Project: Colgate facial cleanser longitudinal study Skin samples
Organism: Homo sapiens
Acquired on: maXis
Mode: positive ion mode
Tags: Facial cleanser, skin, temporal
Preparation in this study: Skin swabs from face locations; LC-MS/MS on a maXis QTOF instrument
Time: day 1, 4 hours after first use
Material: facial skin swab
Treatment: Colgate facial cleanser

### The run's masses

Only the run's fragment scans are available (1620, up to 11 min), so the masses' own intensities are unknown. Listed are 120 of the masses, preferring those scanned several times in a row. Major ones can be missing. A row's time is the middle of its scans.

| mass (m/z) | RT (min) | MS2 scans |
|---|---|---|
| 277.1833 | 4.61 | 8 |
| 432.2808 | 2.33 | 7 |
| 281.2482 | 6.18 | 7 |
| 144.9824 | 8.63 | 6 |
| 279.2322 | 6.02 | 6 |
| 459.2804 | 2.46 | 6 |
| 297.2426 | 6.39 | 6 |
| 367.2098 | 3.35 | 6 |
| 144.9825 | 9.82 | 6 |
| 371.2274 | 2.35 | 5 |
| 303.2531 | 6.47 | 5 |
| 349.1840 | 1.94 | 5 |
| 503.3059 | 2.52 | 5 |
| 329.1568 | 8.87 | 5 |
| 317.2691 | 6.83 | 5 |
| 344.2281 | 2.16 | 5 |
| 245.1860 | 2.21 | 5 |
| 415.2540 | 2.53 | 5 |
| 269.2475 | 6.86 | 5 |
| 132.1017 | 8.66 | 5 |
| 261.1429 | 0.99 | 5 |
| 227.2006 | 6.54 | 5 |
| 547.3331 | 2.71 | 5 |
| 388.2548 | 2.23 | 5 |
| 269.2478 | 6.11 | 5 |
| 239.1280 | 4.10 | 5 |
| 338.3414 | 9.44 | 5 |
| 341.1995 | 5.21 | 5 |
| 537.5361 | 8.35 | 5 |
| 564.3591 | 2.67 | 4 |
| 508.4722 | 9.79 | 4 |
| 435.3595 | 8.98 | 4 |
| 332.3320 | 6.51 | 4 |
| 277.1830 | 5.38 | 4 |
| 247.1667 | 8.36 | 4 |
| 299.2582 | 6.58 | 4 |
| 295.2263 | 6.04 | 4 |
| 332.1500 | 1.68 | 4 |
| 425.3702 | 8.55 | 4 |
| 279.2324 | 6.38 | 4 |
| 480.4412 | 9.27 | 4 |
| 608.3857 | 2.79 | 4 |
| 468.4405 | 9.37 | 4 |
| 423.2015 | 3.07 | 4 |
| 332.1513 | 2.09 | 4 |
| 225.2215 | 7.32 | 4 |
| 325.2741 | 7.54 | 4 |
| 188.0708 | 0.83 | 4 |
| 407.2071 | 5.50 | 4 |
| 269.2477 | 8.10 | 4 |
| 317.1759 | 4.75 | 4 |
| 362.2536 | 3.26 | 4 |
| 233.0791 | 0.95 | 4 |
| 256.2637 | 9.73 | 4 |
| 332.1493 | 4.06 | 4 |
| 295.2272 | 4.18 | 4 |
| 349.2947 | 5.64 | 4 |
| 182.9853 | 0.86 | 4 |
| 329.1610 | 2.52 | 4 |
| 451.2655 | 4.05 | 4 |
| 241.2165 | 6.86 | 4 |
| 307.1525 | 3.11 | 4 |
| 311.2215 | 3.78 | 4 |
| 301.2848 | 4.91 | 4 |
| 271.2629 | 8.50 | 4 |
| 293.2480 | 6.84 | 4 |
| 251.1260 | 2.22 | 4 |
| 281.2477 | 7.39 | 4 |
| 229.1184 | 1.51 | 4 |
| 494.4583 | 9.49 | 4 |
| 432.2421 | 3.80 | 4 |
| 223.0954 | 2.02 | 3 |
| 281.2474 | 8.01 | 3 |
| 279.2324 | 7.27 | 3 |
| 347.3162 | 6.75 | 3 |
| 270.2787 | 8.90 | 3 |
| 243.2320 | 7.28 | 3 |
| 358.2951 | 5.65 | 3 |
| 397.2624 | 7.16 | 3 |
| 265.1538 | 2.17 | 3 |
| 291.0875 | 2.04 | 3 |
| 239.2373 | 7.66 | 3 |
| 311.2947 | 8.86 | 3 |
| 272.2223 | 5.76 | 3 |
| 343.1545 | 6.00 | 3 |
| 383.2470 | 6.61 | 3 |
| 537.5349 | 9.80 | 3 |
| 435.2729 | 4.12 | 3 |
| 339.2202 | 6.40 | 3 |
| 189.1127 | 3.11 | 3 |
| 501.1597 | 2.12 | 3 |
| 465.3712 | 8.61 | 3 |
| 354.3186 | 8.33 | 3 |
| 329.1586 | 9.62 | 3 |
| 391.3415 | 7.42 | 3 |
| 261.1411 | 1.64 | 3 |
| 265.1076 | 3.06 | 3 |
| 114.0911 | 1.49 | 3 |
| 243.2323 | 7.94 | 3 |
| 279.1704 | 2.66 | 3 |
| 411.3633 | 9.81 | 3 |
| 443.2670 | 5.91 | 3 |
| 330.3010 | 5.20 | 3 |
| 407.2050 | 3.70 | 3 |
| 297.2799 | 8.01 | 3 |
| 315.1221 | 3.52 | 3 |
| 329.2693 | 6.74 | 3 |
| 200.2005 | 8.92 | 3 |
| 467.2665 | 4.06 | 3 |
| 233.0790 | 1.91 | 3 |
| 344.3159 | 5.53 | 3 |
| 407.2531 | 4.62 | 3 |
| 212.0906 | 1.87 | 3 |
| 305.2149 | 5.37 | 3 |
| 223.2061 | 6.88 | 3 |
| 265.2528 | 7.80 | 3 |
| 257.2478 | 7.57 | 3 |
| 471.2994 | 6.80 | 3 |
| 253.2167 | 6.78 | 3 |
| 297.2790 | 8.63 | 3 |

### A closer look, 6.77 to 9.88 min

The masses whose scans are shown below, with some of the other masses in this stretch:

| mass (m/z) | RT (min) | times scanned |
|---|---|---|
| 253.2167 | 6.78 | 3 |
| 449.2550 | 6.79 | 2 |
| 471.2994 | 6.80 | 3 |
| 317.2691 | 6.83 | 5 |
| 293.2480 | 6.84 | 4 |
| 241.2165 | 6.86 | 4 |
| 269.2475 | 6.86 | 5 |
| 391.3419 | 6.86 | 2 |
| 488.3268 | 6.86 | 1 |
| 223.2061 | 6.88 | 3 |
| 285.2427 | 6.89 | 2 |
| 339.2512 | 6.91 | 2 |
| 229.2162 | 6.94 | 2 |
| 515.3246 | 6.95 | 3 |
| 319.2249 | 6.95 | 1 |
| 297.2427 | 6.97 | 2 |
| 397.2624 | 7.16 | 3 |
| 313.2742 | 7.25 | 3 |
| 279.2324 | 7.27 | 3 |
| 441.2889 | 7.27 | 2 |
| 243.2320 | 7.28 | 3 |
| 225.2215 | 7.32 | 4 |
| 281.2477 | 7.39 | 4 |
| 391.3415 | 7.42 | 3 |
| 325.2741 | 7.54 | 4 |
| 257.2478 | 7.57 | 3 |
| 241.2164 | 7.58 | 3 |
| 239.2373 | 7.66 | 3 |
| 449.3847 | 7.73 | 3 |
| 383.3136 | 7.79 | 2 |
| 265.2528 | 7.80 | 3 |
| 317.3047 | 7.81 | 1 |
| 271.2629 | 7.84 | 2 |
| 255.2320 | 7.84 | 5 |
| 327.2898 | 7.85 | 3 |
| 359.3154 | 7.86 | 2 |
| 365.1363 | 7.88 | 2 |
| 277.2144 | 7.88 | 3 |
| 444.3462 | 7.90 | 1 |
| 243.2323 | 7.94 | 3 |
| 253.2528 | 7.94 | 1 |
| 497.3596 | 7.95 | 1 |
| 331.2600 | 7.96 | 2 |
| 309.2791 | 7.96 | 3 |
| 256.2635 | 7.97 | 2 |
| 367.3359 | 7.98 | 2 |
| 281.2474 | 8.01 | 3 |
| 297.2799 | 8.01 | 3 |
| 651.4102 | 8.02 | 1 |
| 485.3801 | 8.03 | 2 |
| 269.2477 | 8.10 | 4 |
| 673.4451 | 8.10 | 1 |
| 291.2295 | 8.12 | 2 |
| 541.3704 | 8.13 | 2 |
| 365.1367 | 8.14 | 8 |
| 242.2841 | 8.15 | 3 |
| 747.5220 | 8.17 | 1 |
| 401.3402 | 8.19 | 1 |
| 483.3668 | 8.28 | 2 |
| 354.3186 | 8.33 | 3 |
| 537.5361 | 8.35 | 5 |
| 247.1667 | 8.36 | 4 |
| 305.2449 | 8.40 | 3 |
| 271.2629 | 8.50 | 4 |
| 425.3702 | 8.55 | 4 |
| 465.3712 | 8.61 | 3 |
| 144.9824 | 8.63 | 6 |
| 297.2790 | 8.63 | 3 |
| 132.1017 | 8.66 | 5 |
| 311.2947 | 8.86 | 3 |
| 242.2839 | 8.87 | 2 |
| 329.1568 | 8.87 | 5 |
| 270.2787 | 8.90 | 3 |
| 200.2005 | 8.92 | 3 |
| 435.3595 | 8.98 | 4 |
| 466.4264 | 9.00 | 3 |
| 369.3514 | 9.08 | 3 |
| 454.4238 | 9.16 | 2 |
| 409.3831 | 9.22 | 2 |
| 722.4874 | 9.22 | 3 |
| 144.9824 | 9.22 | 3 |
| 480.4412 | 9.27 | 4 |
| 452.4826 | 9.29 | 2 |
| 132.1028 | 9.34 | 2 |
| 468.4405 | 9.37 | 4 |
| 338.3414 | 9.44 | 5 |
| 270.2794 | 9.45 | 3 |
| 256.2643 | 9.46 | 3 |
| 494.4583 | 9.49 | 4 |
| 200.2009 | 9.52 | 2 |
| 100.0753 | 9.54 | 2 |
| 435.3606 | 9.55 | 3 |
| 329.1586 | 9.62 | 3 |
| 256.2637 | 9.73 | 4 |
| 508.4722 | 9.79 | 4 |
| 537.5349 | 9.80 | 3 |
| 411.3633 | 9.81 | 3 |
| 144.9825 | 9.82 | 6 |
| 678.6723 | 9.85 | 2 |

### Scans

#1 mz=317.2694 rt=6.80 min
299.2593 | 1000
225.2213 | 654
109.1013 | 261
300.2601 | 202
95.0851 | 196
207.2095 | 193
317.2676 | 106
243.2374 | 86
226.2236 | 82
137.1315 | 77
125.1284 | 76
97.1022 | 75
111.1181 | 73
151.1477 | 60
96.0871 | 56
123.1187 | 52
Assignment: Probably MG 15:0, C18H36O4, as [M+H]+.
Peak formulas, by exact mass:
  95.0851 = C7H11+
  97.1022 = C7H13+
  109.1013 = C8H13+
  111.1181 = C8H15+
  137.1315 = C10H17+
  151.1477 = C11H19+
  207.2095 = C15H27+
  225.2213 = C15H29O+ loss of C3H8O3
  299.2593 = C18H35O3+ loss of H2O
  317.2676 = precursor

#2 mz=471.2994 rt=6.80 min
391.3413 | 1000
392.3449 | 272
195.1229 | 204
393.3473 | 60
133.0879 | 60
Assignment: [M+H]+ of C22H46O8S; probably CCCCCCCCCCCCCCOCCOCCOCCOCCOS(=O)(=O)O or a near isomer. Class: Organic sulfuric acids and derivatives.
Peak formulas, by exact mass:
  195.1229 = C8H19O5+
  391.3413 = C22H47O5+ loss of SO3

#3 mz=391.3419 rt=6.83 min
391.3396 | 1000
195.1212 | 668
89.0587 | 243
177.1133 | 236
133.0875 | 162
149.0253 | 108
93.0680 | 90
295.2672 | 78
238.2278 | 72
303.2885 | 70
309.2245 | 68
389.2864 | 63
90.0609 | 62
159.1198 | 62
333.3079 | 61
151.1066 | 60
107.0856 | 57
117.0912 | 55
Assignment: Ion C22H47O5+, likely [M+H]+ of C22H46O5; structure open.
Candidates for C22H46O5 [M+H]+, with the chance of each:
  2-[2-[2-(2-tetradecoxyethoxy)ethoxy]ethoxy]ethanol, CCCCCCCCCCCCCCOCCOCCOCCOCCO: 0.38
  2-[2-[2-(2-tetradecan-6-yloxyethoxy)ethoxy]ethoxy]ethanol, CCCCCCCCC(CCCCC)OCCOCCOCCOCCO: 0.05
  2-[2-[2-(2-tetradecan-7-yloxyethoxy)ethoxy]ethoxy]ethanol, CCCCCCCC(CCCCCC)OCCOCCOCCOCCO: 0.03
  none of these: 0.54
Peak formulas, by exact mass:
  107.0856 = C8H11+
  117.0912 = C6H13O2+
  195.1212 = C8H19O5+
  303.2885 = C18H39O3+ loss of C4H8O2
  391.3396 = precursor

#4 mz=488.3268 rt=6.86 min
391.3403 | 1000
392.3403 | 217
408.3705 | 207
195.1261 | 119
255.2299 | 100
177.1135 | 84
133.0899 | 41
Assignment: Comes out with scan 2, and together they fit one molecule, C22H46O8S, as [M+H]+ there and [M+NH4]+ here. That would make the ion C22H50NO8S+.
Peak formulas, by exact mass:
  177.1135 = C8H17O4+
  255.2299 = C16H31O2+
  391.3403 = C22H47O5+ loss of H3NO3S
  392.3403 = C21H46NO5+ loss of CH4O3S

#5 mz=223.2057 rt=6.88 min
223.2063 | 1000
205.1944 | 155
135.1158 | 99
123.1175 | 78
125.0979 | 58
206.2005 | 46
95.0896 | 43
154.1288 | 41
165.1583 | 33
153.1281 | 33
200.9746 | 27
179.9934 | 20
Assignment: Ion C15H27O+, likely [M+H]+ of C15H26O; structure open.
Candidates for C15H26O [M+H]+, with the chance of each:
  Pogostol, C=C(C)C1CCC(C)(O)C2CCC(C)C2C1: 0.11
  11-Selinen-4alpha-ol, C=C(C)C1CCC2(C)CCCC(C)(O)C2C1: 0.07
  none of these: 0.82
Peak formulas, by exact mass:
  123.1175 = C9H15+
  135.1158 = C10H15+ loss of C5H12O
  153.1281 = C10H17O+ loss of C5H10
  205.1944 = C15H25+ loss of H2O
  223.2063 = precursor

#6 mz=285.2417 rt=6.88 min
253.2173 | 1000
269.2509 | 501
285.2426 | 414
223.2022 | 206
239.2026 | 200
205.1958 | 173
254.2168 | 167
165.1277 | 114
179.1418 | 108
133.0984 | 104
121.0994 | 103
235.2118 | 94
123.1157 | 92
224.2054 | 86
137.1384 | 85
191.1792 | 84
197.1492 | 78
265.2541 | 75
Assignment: Ion formula probably C17H33O3+.
Candidates for C17H32O3 [M+H]+, with the chance of each:
  methyl 15-oxohexadecanoate, COC(=O)CCCCCCCCCCCCCC(C)=O: 0.10
  methyl 3-oxohexadecanoate, CCCCCCCCCCCCCC(=O)CC(=O)OC: 0.08
  Methyl 8-oxohexadecanoate, CCCCCCCCC(=O)CCCCCCC(=O)OC: 0.06
  methyl 9-oxo-hexadecanoate, CCCCCCCC(=O)CCCCCCCC(=O)OC: 0.05
  none of these: 0.71
Peak formulas, by exact mass:
  123.1157 = C9H15+
  191.1792 = C14H23+
  205.1958 = C15H25+
  239.2026 = C15H27O2+ loss of C2H6O
  253.2173 = C16H29O2+ loss of CH4O
  285.2426 = precursor

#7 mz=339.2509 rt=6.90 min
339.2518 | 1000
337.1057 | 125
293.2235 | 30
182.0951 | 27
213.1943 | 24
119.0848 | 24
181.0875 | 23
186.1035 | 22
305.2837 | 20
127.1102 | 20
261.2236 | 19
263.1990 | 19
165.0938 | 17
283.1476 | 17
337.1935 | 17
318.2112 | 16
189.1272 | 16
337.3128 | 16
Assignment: Comes out with scan 1, and the two masses fit one molecule, C18H36O4, as [M+H]+ there and [M+Na]+ here. From this scan alone: Ion formula probably C20H35O4+. This scan alone may not settle the call.

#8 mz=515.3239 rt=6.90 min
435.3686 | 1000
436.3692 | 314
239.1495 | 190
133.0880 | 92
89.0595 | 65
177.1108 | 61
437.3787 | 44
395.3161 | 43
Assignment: [M+H]+ of C24H50O9S; a weak lead is CCCCCCCCCCCCCCOCCOCCOCCOCCOCCOS(=O)(=O)O or something close to it.
Peak formulas, by exact mass:
  89.0595 = C4H9O2+
  177.1108 = C8H17O4+
  239.1495 = C10H23O6+
  435.3686 = C24H51O6+ loss of SO3

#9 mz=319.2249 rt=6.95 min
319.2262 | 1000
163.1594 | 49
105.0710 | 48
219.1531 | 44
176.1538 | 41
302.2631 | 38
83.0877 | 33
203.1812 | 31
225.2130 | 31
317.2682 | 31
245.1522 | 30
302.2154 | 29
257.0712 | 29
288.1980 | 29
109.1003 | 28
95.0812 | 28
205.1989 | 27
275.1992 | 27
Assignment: Ion formula probably C20H31O3+. This scan alone may not settle the call.

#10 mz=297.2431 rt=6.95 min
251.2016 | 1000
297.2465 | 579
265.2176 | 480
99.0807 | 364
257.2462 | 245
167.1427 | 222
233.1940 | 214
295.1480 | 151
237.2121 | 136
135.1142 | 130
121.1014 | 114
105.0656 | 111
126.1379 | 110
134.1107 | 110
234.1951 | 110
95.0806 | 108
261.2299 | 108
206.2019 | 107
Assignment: Losses from the precursor: CH4O to 265.2176, C2H6O to 251.2016. Tentative formulas, best first: C18H33O3+ 0.60. Assuming C18H33O3+: peaks explained: 265.2176 C17H29O2+, 251.2016 C16H27O2+, 167.1427 C11H19O+, 121.1014 C9H13+, 99.0807 C6H11O+. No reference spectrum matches.

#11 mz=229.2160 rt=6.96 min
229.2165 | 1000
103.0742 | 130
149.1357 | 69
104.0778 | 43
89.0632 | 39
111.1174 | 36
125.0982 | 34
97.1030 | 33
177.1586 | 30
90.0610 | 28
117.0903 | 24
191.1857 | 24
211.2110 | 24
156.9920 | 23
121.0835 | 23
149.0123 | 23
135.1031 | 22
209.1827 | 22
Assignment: Ion C14H29O2+, likely [M+H]+ of C14H28O2; structure open.

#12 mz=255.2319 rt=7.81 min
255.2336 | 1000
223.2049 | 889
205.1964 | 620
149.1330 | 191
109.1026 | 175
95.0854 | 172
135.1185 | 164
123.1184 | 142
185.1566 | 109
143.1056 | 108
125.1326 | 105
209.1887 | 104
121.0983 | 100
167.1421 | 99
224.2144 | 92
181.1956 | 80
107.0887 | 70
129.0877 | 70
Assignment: Tentatively the lipid FA 15:1 methyl ester (C16H30O2, [M+H]+).
Peak formulas, by exact mass:
  95.0854 = C7H11+
  109.1026 = C8H13+
  125.1326 = C9H17+
  143.1056 = C8H15O2+
  167.1421 = C11H19O+ loss of C5H12O
  181.1956 = C13H25+ loss of C3H6O2
  205.1964 = C15H25+
  209.1887 = C14H25O+ loss of C2H6O
  223.2049 = C15H27O+ loss of CH4O
  255.2336 = precursor

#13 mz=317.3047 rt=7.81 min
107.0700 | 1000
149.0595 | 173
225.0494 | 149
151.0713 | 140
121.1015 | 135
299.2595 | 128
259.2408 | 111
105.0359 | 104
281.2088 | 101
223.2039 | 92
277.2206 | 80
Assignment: Ion formula probably C19H41O3+. This scan alone may not settle the call.
Peak formulas, by exact mass:
  107.0700 = C4H11O3+
  121.1015 = C9H13+

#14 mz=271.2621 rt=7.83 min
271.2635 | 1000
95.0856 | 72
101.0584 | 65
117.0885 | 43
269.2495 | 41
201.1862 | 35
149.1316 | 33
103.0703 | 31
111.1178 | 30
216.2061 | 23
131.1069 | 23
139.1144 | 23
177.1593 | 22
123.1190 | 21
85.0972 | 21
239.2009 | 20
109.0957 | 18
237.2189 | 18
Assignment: [M+H]+ of C17H34O2; probably Methyl hexadecanoate, CCCCCCCCCCCCCCCC(=O)OC or a near isomer.

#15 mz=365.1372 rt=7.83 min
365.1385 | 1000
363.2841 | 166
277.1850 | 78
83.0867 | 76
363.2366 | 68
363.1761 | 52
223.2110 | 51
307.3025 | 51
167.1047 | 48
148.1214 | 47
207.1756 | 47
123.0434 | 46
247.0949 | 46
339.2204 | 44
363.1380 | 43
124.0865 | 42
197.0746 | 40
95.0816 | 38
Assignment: Ion formula probably C20H22NaO5+. This scan alone may not settle the call.

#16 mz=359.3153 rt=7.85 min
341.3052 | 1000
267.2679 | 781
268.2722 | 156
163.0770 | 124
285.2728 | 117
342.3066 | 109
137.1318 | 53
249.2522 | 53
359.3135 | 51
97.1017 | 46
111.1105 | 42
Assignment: Ion C21H43O4+, likely [M+H]+ of C21H42O4; structure open. This scan alone may not settle the call.
Peak formulas, by exact mass:
  97.1017 = C7H13+
  137.1318 = C10H17+
  267.2679 = C18H35O+ loss of C3H8O3
  341.3052 = C21H41O3+ loss of H2O
  359.3135 = precursor

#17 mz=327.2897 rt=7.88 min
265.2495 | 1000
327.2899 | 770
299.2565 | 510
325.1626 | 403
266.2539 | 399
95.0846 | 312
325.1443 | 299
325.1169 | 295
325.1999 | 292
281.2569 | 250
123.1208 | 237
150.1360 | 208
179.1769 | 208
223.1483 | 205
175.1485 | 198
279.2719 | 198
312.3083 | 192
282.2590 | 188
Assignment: Composition C20H39O3+; not identified further. This scan alone may not settle the call. Some main peaks are unassigned, so the spectrum may be mixed.

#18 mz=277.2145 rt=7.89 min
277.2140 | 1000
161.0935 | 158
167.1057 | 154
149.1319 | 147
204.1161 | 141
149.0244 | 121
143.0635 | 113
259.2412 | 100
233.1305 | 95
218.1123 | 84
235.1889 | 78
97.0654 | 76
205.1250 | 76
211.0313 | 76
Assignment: Composition C16H30NaO2+; not identified further. Another ion of the same compound would help confirm this.

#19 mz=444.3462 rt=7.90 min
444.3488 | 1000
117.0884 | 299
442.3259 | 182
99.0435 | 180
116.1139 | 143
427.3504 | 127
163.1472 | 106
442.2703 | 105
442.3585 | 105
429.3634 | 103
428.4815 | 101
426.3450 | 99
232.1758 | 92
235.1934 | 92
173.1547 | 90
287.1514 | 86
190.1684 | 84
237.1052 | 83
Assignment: Ion formula probably C28H46NO3+.

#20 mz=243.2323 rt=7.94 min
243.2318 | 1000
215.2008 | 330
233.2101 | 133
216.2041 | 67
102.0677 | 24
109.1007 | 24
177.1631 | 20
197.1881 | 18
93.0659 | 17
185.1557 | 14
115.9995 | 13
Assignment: Ion C15H31O2+, likely [M+H]+ of C15H30O2; structure open. Class: Fatty Acyls. This scan alone may not settle the call.
Candidates for C15H30O2 [M+H]+, with the chance of each:
  Methyl tetradecanoate, CCCCCCCCCCCCCC(=O)OC: 0.19
  Ethyl tridecanoate, CCCCCCCCCCCCC(=O)OCC: 0.07
  propionyl dodecanoate, CCCCCCCCCCCC(=O)OCCC: 0.03
  none of these: 0.71
Peak formulas, by exact mass:
  109.1007 = C8H13+
  177.1631 = C13H21+
  215.2008 = C13H27O2+ loss of C2H4
  243.2318 = precursor

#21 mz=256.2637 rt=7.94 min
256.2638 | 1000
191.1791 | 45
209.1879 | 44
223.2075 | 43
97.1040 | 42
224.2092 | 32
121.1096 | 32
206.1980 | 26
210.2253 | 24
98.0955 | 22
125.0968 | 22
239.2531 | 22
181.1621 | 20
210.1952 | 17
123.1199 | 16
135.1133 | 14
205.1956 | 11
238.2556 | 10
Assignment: Ion formula probably C16H34NO+. This scan alone may not settle the call.

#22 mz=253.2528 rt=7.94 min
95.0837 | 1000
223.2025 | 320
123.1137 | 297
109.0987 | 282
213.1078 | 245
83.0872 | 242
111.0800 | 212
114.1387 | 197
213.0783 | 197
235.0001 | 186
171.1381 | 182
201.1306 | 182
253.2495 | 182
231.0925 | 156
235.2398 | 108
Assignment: Composition C17H33O+; not identified further. This scan alone may not settle the call. Some main peaks are unassigned, so the spectrum may be mixed.

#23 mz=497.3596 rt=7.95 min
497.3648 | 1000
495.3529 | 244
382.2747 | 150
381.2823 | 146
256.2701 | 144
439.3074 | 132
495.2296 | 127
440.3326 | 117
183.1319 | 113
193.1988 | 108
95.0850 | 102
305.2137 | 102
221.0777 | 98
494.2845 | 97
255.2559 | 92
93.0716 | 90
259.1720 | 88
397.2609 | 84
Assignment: Composition C30H50NaO4+; not identified further. This scan alone may not settle the call.

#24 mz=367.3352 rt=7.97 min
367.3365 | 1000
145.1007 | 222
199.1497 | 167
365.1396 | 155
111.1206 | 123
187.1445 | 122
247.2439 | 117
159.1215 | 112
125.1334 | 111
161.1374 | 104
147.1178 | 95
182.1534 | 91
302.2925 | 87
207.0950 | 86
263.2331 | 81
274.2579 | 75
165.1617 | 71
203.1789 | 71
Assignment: Ion formula probably C27H43+.

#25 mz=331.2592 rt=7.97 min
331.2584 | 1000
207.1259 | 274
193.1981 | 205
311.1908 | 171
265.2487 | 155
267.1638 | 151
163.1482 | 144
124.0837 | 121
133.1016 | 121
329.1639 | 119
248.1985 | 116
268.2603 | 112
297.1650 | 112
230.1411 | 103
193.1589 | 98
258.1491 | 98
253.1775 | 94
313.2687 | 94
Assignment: Composition C20H36NaO2+; not identified further. Another ion of the same compound would help confirm this.

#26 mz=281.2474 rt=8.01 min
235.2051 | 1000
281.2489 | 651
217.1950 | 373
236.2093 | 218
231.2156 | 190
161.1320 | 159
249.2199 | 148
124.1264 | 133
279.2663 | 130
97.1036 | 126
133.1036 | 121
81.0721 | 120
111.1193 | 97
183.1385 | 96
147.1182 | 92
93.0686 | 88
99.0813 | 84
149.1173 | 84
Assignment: Tentatively the lipid FA 16:2 ethyl ester (C18H32O2, [M+H]+).
Peak formulas, by exact mass:
  99.0813 = C6H11O+
  147.1182 = C11H15+
  183.1385 = C11H19O2+ loss of C7H14
  217.1950 = C16H25+
  235.2051 = C16H27O+ loss of C2H6O
  249.2199 = C17H29O+ loss of CH4O
  281.2489 = precursor

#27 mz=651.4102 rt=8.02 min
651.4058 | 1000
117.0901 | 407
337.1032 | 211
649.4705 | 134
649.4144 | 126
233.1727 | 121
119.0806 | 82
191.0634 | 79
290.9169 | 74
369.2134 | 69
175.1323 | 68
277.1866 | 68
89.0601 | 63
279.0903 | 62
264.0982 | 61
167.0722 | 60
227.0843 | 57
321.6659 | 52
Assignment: Fragments with one fitting formula: 119.0806 C4H11N2O2+, 89.0601 C4H9O2+. Often a marker: 89.0601 (polyethylene glycol unit); isomers are possible. No confident formula. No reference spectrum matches.

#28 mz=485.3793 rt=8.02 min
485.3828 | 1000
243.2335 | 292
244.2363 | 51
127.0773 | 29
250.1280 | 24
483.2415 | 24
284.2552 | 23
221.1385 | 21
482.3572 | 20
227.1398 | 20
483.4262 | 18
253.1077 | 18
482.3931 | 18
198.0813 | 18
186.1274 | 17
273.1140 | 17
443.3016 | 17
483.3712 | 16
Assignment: Ion C26H54NaO6+, likely [M+Na]+ of C26H54O6; structure open. Another ion of the same compound would help confirm this.
Peak formulas, by exact mass:
  243.2335 = C15H31O2+
  485.3828 = precursor

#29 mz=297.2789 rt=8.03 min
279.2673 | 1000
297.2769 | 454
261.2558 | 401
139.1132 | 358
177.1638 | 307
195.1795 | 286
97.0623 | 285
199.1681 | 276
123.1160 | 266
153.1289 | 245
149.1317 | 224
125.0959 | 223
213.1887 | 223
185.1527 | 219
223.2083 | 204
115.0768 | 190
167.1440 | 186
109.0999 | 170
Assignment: Composition C19H37O2+; not identified further.

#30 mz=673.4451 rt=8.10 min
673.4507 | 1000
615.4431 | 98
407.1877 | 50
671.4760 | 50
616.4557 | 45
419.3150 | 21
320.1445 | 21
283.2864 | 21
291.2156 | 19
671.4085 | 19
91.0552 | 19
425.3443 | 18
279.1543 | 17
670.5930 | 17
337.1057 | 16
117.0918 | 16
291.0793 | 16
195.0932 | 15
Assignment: Fragments with one fitting formula: 117.0918 C6H13O2+, 91.0552 C7H7+. Often a marker: 91.0552 (benzyl or tropylium); isomers are possible. No confident formula. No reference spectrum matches.

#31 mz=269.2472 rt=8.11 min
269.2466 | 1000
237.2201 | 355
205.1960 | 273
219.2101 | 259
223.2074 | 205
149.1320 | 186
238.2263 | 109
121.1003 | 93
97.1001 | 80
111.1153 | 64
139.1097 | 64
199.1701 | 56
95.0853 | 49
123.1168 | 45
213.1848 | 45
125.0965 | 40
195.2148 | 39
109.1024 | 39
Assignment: Tentatively the lipid FA 16:1 methyl ester (C17H32O2, [M+H]+).
Peak formulas, by exact mass:
  95.0853 = C7H11+
  97.1001 = C7H13+
  109.1024 = C8H13+
  121.1003 = C9H13+
  123.1168 = C9H15+
  125.0965 = C8H13O+
  199.1701 = C12H23O2+ loss of C5H10
  205.1960 = C15H25+
  213.1848 = C13H25O2+ loss of C4H8
  219.2101 = C16H27+
  223.2074 = C15H27O+ loss of C2H6O
  237.2201 = C16H29O+ loss of CH4O
  269.2466 = precursor

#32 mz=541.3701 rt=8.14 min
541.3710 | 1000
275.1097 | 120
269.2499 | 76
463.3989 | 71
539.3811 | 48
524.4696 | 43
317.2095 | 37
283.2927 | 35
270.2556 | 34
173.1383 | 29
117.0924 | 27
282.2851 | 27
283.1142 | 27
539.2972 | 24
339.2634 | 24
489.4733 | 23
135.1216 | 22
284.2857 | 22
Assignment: Ion formula probably C28H54NaO8+. This scan alone may not settle the call.

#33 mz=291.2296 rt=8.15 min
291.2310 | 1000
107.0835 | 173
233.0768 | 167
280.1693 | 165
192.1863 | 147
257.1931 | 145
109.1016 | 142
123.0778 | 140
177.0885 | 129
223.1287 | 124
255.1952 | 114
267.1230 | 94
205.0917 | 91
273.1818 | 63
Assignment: Elutes with scan 31, and the two masses fit one molecule, C17H32O2, as [M+H]+ there and [M+Na]+ here. So this ion is probably C17H32NaO2+.

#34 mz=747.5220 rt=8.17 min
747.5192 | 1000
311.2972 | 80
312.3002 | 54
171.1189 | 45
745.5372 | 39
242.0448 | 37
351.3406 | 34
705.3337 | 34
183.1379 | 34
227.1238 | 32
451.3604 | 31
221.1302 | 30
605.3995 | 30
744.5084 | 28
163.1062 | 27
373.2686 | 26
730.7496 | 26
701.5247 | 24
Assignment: Ion formula probably C38H76NaO12+. This scan alone may not settle the call.

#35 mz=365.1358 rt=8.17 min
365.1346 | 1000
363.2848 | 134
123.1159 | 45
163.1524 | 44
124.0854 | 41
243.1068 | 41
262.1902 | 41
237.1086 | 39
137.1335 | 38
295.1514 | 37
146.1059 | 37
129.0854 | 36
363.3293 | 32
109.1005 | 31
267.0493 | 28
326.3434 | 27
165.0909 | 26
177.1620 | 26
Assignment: Ion formula probably C20H22NaO5+. This scan alone may not settle the call.

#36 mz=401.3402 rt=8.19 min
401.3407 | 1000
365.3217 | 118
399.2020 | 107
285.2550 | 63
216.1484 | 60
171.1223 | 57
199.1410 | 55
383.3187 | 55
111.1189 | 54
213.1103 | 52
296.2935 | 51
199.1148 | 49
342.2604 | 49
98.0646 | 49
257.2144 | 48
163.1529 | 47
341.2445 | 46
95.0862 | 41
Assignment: Ion formula probably C27H45O2+.

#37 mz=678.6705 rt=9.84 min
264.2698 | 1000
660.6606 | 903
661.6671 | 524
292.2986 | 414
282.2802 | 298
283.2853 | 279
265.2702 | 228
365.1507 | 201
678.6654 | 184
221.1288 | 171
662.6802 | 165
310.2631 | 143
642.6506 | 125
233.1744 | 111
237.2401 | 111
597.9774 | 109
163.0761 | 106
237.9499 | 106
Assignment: ceramide; Cer 44:1;O2; C44H87NO3; [M+H]+. Sum composition; the individual chains are not resolved.
Peak formulas, by exact mass:
  264.2698 = C18H34N+
  282.2802 = C18H36NO+
  292.2986 = C20H38N+
  642.6506 = C44H84NO+ loss of 2 H2O
  660.6606 = C44H86NO2+ loss of H2O

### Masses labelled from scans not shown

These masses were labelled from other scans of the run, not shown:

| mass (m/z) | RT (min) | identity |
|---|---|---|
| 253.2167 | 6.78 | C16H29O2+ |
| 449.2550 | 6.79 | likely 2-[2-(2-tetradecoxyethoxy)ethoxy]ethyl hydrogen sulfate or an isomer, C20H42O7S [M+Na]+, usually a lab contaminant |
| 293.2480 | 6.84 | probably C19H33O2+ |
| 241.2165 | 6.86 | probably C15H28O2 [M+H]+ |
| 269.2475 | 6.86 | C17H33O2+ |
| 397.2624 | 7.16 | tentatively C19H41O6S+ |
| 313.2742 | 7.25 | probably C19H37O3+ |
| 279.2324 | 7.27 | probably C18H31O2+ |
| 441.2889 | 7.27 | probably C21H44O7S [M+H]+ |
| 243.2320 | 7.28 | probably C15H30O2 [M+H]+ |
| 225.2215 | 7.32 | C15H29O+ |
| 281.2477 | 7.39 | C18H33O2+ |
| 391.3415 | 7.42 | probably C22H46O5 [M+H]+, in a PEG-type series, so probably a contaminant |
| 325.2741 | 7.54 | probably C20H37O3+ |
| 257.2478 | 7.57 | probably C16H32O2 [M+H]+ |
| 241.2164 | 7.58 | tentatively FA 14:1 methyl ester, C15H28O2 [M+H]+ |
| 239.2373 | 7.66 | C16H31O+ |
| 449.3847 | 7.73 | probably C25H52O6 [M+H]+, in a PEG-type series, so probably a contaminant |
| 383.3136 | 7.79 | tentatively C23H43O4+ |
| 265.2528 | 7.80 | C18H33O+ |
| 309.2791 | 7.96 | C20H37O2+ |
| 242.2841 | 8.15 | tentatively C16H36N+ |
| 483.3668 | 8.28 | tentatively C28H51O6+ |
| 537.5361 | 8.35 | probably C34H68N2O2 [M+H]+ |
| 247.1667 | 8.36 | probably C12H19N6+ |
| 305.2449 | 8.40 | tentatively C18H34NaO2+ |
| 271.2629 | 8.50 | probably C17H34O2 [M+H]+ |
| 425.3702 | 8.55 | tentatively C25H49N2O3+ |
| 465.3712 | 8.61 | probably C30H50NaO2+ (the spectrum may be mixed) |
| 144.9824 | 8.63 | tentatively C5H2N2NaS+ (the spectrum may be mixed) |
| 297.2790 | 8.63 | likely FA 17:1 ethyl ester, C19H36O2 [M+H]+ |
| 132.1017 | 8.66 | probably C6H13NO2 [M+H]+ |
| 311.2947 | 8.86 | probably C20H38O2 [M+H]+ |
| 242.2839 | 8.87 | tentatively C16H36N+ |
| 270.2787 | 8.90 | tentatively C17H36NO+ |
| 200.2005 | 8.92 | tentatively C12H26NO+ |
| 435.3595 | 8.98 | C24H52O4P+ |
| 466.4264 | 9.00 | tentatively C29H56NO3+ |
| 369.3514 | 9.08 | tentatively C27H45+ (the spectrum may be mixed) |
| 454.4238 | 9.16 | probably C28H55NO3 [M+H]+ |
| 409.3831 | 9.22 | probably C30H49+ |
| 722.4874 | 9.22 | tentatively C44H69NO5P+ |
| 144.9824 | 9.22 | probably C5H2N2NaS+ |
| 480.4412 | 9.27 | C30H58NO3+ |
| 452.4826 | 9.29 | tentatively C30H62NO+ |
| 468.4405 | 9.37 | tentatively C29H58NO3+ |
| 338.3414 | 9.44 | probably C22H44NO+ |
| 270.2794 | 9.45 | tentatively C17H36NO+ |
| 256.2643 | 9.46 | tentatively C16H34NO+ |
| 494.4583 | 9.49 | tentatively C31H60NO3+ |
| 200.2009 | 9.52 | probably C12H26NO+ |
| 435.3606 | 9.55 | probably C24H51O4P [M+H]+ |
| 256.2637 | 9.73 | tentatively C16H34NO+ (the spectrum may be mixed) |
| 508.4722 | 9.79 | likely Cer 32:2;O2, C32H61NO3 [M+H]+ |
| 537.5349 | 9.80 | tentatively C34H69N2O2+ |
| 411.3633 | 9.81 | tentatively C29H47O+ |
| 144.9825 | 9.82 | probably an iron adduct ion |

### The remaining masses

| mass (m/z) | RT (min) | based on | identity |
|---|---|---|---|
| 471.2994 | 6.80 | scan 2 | likely CCCCCCCCCCCCCCOCCOCCOCCOCCOS(=O)(=O)O or an isomer, C22H46O8S [M+H]+, usually a lab contaminant |
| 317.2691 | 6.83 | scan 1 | likely MG 15:0, C18H36O4 [M+H]+ |
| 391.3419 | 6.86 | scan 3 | probably C22H46O5 [M+H]+ |
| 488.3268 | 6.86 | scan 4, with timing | probably [M+NH4]+ of the molecule that gives 471.2994 (likely CCCCCCCCCCCCCCOCCOCCOCCOCCOS(=O)(=O)O or an isomer), usually a lab contaminant |
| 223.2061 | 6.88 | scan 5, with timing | probably [M+H-H2O]+ of the molecule that gives 241.2165 (C15H28O2) |
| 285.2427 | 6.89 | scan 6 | tentatively C17H33O3+ |
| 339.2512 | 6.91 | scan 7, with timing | tentatively C20H35O4+, though it may just be [M+Na]+ of the molecule that gives 317.2691 (likely MG 15:0) |
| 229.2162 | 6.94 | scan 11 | probably C14H28O2 [M+H]+ |
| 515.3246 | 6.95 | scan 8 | tentatively CCCCCCCCCCCCCCOCCOCCOCCOCCOCCOS(=O)(=O)O or an isomer, C24H50O9S [M+H]+, usually a lab contaminant |
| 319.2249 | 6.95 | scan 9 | tentatively C20H31O3+ |
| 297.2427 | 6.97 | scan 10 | unassigned |
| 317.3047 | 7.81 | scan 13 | tentatively C19H41O3+, in a PEG-type series, so probably a contaminant |
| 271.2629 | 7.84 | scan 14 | likely Methyl hexadecanoate or an isomer, C17H34O2 [M+H]+ |
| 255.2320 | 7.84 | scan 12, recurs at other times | tentatively FA 15:1 methyl ester, C16H30O2 [M+H]+ (perhaps background, or a peak's tail) |
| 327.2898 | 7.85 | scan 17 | probably C20H39O3+ (the spectrum may be mixed) |
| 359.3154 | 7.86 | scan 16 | probably C21H42O4 [M+H]+ |
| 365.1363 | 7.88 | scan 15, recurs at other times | tentatively C20H22NaO5+ (perhaps background, or a peak's tail) |
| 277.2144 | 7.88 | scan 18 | probably C16H30NaO2+ |
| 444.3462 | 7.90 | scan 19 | tentatively C28H46NO3+ |
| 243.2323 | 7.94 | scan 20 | probably C15H30O2 [M+H]+ |
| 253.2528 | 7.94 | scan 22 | probably C17H33O+ (the spectrum may be mixed) |
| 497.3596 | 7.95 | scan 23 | probably C30H50NaO4+ |
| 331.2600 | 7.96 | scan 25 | probably C20H36NaO2+ |
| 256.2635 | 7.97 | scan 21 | tentatively C16H34NO+ |
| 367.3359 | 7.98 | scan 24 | tentatively C27H43+ |
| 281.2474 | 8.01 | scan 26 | tentatively FA 16:2 ethyl ester, C18H32O2 [M+H]+ |
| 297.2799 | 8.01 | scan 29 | probably C19H37O2+ |
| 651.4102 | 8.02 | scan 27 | unassigned |
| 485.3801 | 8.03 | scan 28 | probably C26H54O6 [M+Na]+ |
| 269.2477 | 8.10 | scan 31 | tentatively FA 16:1 methyl ester, C17H32O2 [M+H]+ |
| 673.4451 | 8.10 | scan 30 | unassigned |
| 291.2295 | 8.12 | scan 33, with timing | probably [M+Na]+ of the molecule that gives 269.2477 (tentatively FA 16:1 methyl ester) |
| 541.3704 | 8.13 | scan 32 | tentatively C28H54NaO8+ |
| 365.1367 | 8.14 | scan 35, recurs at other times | tentatively C20H22NaO5+ (perhaps background, or a peak's tail) |
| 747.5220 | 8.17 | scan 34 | tentatively C38H76NaO12+ |
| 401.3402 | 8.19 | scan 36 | tentatively C27H45O2+ |
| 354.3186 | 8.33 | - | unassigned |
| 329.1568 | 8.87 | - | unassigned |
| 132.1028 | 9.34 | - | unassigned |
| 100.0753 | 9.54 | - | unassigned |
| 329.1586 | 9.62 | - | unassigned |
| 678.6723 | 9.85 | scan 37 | Cer 44:1;O2, C44H87NO3 [M+H]+ |

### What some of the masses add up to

- At 6.80 min, 2 masses probably come from one molecule, likely CCCCCCCCCCCCCCOCCOCCOCCOCCOS(=O)(=O)O or an isomer (C22H46O8S), usually a lab contaminant: 471.2994 [M+H]+ and 488.3268 [M+NH4]+.
- At 6.86 min, 2 masses probably come from one molecule, C15H28O2: 241.2165 [M+H]+ and 223.2061 [M+H-H2O]+.
- At 8.10 min, 2 masses probably come from one molecule, tentatively FA 16:1 methyl ester (C17H32O2): 269.2477 [M+H]+ and 291.2295 [M+Na]+.